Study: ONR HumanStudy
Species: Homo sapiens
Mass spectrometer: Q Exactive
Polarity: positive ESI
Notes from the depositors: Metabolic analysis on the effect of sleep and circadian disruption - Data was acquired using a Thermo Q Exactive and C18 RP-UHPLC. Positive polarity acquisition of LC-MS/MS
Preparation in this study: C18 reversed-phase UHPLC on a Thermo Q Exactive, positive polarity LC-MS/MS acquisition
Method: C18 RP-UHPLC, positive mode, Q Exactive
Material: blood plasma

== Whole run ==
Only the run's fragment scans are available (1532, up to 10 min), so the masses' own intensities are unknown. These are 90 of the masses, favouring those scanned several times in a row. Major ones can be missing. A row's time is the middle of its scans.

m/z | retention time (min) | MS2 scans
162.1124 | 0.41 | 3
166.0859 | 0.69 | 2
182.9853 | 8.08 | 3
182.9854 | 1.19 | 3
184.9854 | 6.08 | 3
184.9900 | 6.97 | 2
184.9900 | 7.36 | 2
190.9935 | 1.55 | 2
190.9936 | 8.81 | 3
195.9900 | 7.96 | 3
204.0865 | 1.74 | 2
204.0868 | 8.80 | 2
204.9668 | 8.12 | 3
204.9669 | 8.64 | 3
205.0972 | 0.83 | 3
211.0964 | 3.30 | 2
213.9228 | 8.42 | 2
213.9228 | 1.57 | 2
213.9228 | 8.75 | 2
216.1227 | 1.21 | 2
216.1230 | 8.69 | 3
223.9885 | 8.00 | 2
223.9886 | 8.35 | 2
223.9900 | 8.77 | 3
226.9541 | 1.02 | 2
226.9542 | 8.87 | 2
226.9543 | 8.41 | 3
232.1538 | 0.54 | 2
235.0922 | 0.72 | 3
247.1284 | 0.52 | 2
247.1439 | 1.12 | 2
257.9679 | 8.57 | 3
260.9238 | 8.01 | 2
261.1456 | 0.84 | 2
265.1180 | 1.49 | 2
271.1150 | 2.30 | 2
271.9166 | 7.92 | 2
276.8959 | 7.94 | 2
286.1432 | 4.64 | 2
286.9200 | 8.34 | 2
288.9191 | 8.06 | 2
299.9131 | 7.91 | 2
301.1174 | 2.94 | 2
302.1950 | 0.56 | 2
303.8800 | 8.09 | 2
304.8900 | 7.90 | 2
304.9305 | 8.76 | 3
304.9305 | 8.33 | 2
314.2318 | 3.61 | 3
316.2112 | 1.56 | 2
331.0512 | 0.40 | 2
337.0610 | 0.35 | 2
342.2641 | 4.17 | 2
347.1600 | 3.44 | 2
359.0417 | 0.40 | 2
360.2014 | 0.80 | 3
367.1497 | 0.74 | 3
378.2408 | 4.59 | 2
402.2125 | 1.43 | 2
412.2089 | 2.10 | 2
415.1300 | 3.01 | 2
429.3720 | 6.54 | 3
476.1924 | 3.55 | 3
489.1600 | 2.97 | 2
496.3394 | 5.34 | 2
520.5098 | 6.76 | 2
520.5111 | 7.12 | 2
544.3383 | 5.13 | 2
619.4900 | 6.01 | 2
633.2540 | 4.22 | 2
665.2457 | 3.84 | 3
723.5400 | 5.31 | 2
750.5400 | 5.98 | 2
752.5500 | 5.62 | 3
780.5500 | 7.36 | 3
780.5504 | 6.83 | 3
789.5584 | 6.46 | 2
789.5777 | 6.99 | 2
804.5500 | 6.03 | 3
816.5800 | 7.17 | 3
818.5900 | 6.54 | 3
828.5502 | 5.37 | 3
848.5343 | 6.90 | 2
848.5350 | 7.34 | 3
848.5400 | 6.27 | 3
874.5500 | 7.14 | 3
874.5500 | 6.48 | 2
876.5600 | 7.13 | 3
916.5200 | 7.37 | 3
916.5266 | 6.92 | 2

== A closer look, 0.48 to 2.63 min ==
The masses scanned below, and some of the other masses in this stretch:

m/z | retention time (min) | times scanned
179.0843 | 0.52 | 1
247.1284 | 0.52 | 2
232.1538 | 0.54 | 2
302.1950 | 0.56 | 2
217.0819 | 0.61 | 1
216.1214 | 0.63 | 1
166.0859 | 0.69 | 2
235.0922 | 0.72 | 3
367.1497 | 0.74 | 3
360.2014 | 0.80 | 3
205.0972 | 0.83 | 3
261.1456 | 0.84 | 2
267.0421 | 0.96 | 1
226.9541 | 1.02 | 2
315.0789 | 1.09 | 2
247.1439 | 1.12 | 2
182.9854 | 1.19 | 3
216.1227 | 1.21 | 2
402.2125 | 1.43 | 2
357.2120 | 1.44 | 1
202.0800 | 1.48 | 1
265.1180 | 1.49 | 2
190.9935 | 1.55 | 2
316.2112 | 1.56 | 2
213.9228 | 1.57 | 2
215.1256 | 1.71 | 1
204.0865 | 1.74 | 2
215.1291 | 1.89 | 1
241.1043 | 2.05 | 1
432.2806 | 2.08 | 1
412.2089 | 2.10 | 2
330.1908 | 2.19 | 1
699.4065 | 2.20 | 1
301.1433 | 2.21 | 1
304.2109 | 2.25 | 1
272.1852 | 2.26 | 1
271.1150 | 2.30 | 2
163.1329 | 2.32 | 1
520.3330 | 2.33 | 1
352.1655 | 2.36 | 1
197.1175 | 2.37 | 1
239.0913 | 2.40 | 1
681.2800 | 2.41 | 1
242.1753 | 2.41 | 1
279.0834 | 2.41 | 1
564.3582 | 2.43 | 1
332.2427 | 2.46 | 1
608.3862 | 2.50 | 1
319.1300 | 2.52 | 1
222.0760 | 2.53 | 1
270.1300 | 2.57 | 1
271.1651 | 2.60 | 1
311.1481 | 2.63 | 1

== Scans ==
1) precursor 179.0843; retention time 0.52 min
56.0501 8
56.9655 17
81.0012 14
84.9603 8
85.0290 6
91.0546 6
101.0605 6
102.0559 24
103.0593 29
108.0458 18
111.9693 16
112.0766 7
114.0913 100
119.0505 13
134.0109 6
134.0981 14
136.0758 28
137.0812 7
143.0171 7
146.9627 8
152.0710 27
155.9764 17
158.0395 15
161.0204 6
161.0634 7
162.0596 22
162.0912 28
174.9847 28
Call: Fragments with one fitting formula: 101.0605 C5H9O2+, 91.0546 C7H7+, 56.0501 C3H6N+. Tentative formulas, best first: C6H15N2O2S+, score 0.19. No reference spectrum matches.

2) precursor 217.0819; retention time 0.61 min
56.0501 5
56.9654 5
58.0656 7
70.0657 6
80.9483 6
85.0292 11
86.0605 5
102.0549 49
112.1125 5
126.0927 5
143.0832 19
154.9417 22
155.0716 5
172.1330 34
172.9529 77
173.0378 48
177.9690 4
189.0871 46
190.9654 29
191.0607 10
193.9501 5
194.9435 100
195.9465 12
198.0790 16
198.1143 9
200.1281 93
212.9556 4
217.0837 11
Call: Ion formula probably C8H13N2O5+. This ion alone may not settle the call. Some main peaks are unassigned, so the spectrum may be mixed.

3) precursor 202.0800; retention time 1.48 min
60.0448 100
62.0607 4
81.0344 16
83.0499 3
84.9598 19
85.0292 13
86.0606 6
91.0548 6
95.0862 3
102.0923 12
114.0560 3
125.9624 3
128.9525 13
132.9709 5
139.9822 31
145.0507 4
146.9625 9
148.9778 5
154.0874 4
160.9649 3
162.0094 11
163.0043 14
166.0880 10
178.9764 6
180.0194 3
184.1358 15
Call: Fragments with one fitting formula: 60.0448 C2H6NO+. No confident formula. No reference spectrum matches.

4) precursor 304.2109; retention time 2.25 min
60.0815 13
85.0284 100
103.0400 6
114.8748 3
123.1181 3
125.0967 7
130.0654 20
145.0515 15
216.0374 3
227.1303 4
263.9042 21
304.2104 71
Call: acylcarnitine; CAR 8:0;O; C15H29NO5; [M+H]+.
Peaks: 304.2104 C15H30NO5+ precursor; 130.0654 C9H8N+; 125.0967 C8H13O+; 85.0284 C4H5O2+; 60.0815 C3H10N+

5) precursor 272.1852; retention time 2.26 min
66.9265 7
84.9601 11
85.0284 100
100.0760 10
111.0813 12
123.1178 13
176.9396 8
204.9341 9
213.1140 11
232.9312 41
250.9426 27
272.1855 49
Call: The ion is C14H26NO4+. Estimated probability 0.96. Likely class: Fatty Acyls. This scan alone may not settle the call.
Peaks: 272.1855 C14H26NO4+ precursor; 111.0813 C7H11O+; 100.0760 C5H10NO+; 85.0284 C4H5O2+

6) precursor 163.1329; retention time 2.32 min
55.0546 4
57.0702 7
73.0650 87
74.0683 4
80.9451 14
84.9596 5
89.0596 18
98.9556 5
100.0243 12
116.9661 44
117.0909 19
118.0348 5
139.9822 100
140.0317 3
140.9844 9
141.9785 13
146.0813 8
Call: The ion is C8H19O3+. Some main peaks are unassigned, so the spectrum may be mixed.

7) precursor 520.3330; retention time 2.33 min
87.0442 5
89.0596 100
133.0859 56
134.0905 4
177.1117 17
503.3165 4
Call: [M+NH4]+ of undecaethylene glycol (C22H46O12); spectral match. OCCOCCOCCOCCOCCOCCOCCOCCOCCOCCOCCO. Belongs to Organic oxygen compounds / Organooxygen compounds.
Peaks: 177.1117 C8H17O4+; 133.0859 C6H13O3+; 89.0596 C4H9O2+; 87.0442 C4H7O2+

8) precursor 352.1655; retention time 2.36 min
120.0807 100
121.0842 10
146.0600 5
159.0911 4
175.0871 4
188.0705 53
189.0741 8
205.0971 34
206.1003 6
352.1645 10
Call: C20H21N3O3, seen as [M+H]+. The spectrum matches H-phe-trp-oh, NC(Cc1ccccc1)C(=O)NC(Cc1c[nH]c2ccccc12)C(=O)O (MSI level 2). Compound class: Carboxylic acids and derivatives.
Peaks: 352.1645 C20H22N3O3+ precursor; 205.0971 C11H13N2O2+; 188.0705 C11H10NO2+; 175.0871 C10H11N2O+; 159.0911 C10H11N2+ tryptophan immonium; 146.0600 C9H8NO+; 120.0807 C8H10N+ phenylalanine immonium

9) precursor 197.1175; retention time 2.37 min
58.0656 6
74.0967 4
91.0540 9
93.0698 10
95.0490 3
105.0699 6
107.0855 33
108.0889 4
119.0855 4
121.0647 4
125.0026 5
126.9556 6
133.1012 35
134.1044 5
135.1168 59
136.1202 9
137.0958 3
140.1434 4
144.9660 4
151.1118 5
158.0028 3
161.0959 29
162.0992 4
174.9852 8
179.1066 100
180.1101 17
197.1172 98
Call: Putatively Loliolide (C11H16O3, [M+H]+): CC1(C)CC(O)CC2(C)OC(=O)C=C12. Belongs to Benzofurans.
Peaks: 197.1172 C11H17O3+ precursor; 179.1066 C11H15O2+; 161.0959 C11H13O+; 151.1118 C10H15O+; 137.0958 C9H13O+; 135.1168 C10H15+; 133.1012 C10H13+; 121.0647 C8H9O+; 119.0855 C9H11+; 107.0855 C8H11+; 105.0699 C8H9+; 95.0490 C6H7O+; 93.0698 C7H9+; 91.0540 C7H7+

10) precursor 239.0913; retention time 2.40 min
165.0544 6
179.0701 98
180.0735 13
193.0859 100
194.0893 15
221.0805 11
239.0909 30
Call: Level 3: related to the [M+H-H2O]+ ion of 3-hydroxy-4,6-nonadienoic acid, CCC=CC=CC(O)CC(=O)O, with +C3H2O3 (+86.0004 Da). That gives C12H15O5+. The scaffold is a hypothesis.
Peaks: 239.0909 C12H15O5+ precursor; 221.0805 C12H13O4+; 193.0859 C11H13O3+; 179.0701 C10H11O3+; 165.0544 C9H9O3+

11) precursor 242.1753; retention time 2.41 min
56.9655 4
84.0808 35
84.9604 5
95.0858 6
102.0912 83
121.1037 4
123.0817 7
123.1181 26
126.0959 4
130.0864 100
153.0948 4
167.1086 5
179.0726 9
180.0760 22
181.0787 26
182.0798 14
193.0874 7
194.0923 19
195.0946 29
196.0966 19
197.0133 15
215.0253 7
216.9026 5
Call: Fragments with one fitting formula: 130.0864 C6H12NO2+, 95.0858 C7H11+, 84.0808 C5H10N+. Tentative formulas, best first: C13H24NO3+, score 0.11. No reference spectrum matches.

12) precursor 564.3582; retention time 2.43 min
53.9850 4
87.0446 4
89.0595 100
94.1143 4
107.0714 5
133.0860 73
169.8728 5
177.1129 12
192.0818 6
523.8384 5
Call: [M+NH4]+ of C24H50O13: dodecaethylene glycol, OCCOCCOCCOCCOCCOCCOCCOCCOCCOCCOCCOCCO. Estimated probability 0.96. Likely class: Organooxygen compounds.
Peaks: 192.0818 C14H10N+; 177.1129 C8H17O4+; 133.0860 C6H13O3+; 89.0595 C4H9O2+; 87.0446 C4H7O2+
Candidates for C24H50O13 [M+NH4]+, with the chance of each: dodecaethylene glycol, OCCOCCOCCOCCOCCOCCOCCOCCOCCOCCOCCOCCO (96%); not listed (4%)

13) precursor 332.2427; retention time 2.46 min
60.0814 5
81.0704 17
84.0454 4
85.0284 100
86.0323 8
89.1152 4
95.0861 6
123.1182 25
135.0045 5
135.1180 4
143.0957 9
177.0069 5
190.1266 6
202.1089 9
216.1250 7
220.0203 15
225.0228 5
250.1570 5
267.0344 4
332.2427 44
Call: Level 3: CAR 10:0;O | C17H33NO5 | [M+H]+.
Peaks: 332.2427 C17H34NO5+ precursor; 95.0861 C7H11+; 85.0284 C4H5O2+; 81.0704 C6H9+; 60.0814 C3H10N+

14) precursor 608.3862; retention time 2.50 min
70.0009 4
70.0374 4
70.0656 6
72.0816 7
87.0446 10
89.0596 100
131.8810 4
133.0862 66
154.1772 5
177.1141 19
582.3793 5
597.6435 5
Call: [M+NH4]+ of C26H54O14: HO-PEG13-OH, OCCOCCOCCOCCOCCOCCOCCOCCOCCOCCOCCOCCOCCO. Estimated probability 0.95. Likely class: Organooxygen compounds.
Peaks: 177.1141 C11H15NO+•; 133.0862 C6H13O3+; 89.0596 C4H9O2+; 87.0446 C4H7O2+
Candidates for C26H54O14 [M+NH4]+, with the chance of each: HO-PEG13-OH, OCCOCCOCCOCCOCCOCCOCCOCCOCCOCCOCCOCCOCCO (95%); not listed (5%)

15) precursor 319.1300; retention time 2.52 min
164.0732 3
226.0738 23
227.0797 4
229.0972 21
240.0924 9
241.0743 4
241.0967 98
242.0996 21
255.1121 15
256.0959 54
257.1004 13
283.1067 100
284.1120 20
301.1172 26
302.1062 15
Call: C16H19N2O5+; most likely C16H18N2O5 as [M+H]+. No structure assigned. Estimated probability 0.99.
Peaks: 301.1172 C16H17N2O4+; 283.1067 C16H15N2O3+; 256.0959 C15H14NO3+; 255.1121 C15H15N2O2+; 241.0967 C14H13N2O2+; 229.0972 C13H13N2O2+; 226.0738 C13H10N2O2+•
Candidates for C16H18N2O5 [M+H]+, with the chance of each: C=CC1=C(C)C(=O)NC1(O)C=C1NC(=O)C(CCC(=O)O)=C1C (19%); C=CC1=C(C)C(=O)NC1=CC1(O)NC(=O)C(CCC(=O)O)=C1C (8%); C=CC1=C(C)C(O)(C=C2NC(=O)C(CCC(=O)O)=C2C)NC1=O (6%); not listed (67%)

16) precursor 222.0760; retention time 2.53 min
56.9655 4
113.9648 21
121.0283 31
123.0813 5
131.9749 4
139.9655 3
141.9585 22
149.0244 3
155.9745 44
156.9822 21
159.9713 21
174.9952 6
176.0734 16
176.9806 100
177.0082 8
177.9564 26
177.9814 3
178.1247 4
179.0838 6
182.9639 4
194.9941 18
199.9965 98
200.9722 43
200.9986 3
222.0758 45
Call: Ion formula probably C11H12NO4+. This ion alone may not settle the call. Some main peaks are unassigned, so the spectrum may be mixed.

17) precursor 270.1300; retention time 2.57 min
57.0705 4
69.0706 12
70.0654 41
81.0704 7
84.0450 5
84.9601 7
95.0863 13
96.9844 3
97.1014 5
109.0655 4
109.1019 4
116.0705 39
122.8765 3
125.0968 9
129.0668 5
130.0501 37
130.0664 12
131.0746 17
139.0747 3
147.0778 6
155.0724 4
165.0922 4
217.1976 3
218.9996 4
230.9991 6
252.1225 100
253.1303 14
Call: Fragments with one fitting formula: 130.0501 C5H8NO3+, 125.0968 C8H13O+, 116.0705 C5H10NO2+, 97.1014 C7H13+, 95.0863 C7H11+, 84.0450 C4H6NO+, 81.0704 C6H9+, 70.0654 C4H8N+, 69.0706 C5H9+. No confident formula. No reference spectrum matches.

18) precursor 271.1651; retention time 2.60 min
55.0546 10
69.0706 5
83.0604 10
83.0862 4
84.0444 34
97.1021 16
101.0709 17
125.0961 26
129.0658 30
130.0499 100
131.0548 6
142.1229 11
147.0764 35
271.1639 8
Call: C13H23N2O4+; most likely C13H22N2O4 as [M+H]+. No structure assigned. Estimated probability 0.92. Likely class: Carboxylic acids and derivatives.
Peaks: 271.1639 C13H23N2O4+ precursor; 147.0764 C5H11N2O3+; 142.1229 C8H16NO+; 130.0499 C5H8NO3+; 129.0658 C5H9N2O2+; 125.0961 C8H13O+; 101.0709 C4H9N2O+; 97.1021 C7H13+; 84.0444 C4H6NO+; 83.0862 C6H11+; 83.0604 C4H7N2+; 69.0706 C5H9+; 55.0546 C4H7+

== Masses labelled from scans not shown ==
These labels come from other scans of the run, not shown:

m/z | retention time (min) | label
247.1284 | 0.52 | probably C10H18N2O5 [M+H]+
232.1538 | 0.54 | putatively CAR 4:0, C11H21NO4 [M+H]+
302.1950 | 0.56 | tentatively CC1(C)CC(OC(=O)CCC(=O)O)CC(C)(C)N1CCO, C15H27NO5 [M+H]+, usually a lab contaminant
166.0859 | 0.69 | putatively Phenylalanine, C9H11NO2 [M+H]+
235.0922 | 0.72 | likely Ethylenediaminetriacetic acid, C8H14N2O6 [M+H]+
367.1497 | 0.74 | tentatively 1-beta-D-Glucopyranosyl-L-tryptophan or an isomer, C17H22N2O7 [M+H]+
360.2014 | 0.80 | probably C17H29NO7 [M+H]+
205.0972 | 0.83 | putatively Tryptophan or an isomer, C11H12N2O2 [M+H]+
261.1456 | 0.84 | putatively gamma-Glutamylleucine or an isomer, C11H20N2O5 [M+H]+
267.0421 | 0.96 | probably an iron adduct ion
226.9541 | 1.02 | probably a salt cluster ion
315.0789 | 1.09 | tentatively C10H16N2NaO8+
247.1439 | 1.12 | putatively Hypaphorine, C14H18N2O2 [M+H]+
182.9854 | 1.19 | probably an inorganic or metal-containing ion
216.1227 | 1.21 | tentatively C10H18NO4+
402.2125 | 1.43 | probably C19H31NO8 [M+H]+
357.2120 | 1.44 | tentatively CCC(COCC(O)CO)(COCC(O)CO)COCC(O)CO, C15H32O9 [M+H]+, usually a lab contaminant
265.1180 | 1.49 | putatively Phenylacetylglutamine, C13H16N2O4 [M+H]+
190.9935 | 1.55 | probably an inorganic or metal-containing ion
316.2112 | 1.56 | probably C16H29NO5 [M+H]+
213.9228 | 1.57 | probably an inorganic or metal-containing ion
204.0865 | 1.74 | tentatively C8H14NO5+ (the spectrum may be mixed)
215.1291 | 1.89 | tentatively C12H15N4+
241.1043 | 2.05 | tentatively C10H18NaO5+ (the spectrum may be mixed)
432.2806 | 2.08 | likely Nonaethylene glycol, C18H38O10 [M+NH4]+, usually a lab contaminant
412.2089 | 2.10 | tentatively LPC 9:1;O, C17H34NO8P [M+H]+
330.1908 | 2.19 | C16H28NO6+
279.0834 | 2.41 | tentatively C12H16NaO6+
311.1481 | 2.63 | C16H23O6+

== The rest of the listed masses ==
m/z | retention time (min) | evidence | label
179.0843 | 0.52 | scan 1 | no label
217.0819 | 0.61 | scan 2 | tentatively C8H13N2O5+ (the spectrum may be mixed)
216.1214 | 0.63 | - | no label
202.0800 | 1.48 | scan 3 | no label
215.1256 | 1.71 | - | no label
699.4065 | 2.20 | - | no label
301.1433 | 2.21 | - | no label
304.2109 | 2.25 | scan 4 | CAR 8:0;O, C15H29NO5 [M+H]+
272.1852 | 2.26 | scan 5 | probably C14H26NO4+
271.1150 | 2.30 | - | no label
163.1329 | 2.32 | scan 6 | probably C8H19O3+ (the spectrum may be mixed)
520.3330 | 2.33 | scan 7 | putatively undecaethylene glycol, C22H46O12 [M+NH4]+, usually a lab contaminant
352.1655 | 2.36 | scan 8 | putatively H-phe-trp-oh, C20H21N3O3 [M+H]+
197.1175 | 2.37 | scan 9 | putatively Loliolide, C11H16O3 [M+H]+
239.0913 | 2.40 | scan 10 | C12H15O5+
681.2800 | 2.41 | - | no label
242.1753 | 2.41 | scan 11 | no label
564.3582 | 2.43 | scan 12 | dodecaethylene glycol, C24H50O13 [M+NH4]+, usually a lab contaminant
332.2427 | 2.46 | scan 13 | CAR 10:0;O, C17H33NO5 [M+H]+
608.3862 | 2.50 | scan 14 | HO-PEG13-OH, C26H54O14 [M+NH4]+, usually a lab contaminant
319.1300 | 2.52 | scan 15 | probably C16H18N2O5 [M+H]+
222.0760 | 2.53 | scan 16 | tentatively C11H12NO4+ (the spectrum may be mixed)
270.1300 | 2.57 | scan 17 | no label
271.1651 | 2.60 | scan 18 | probably C13H22N2O4 [M+H]+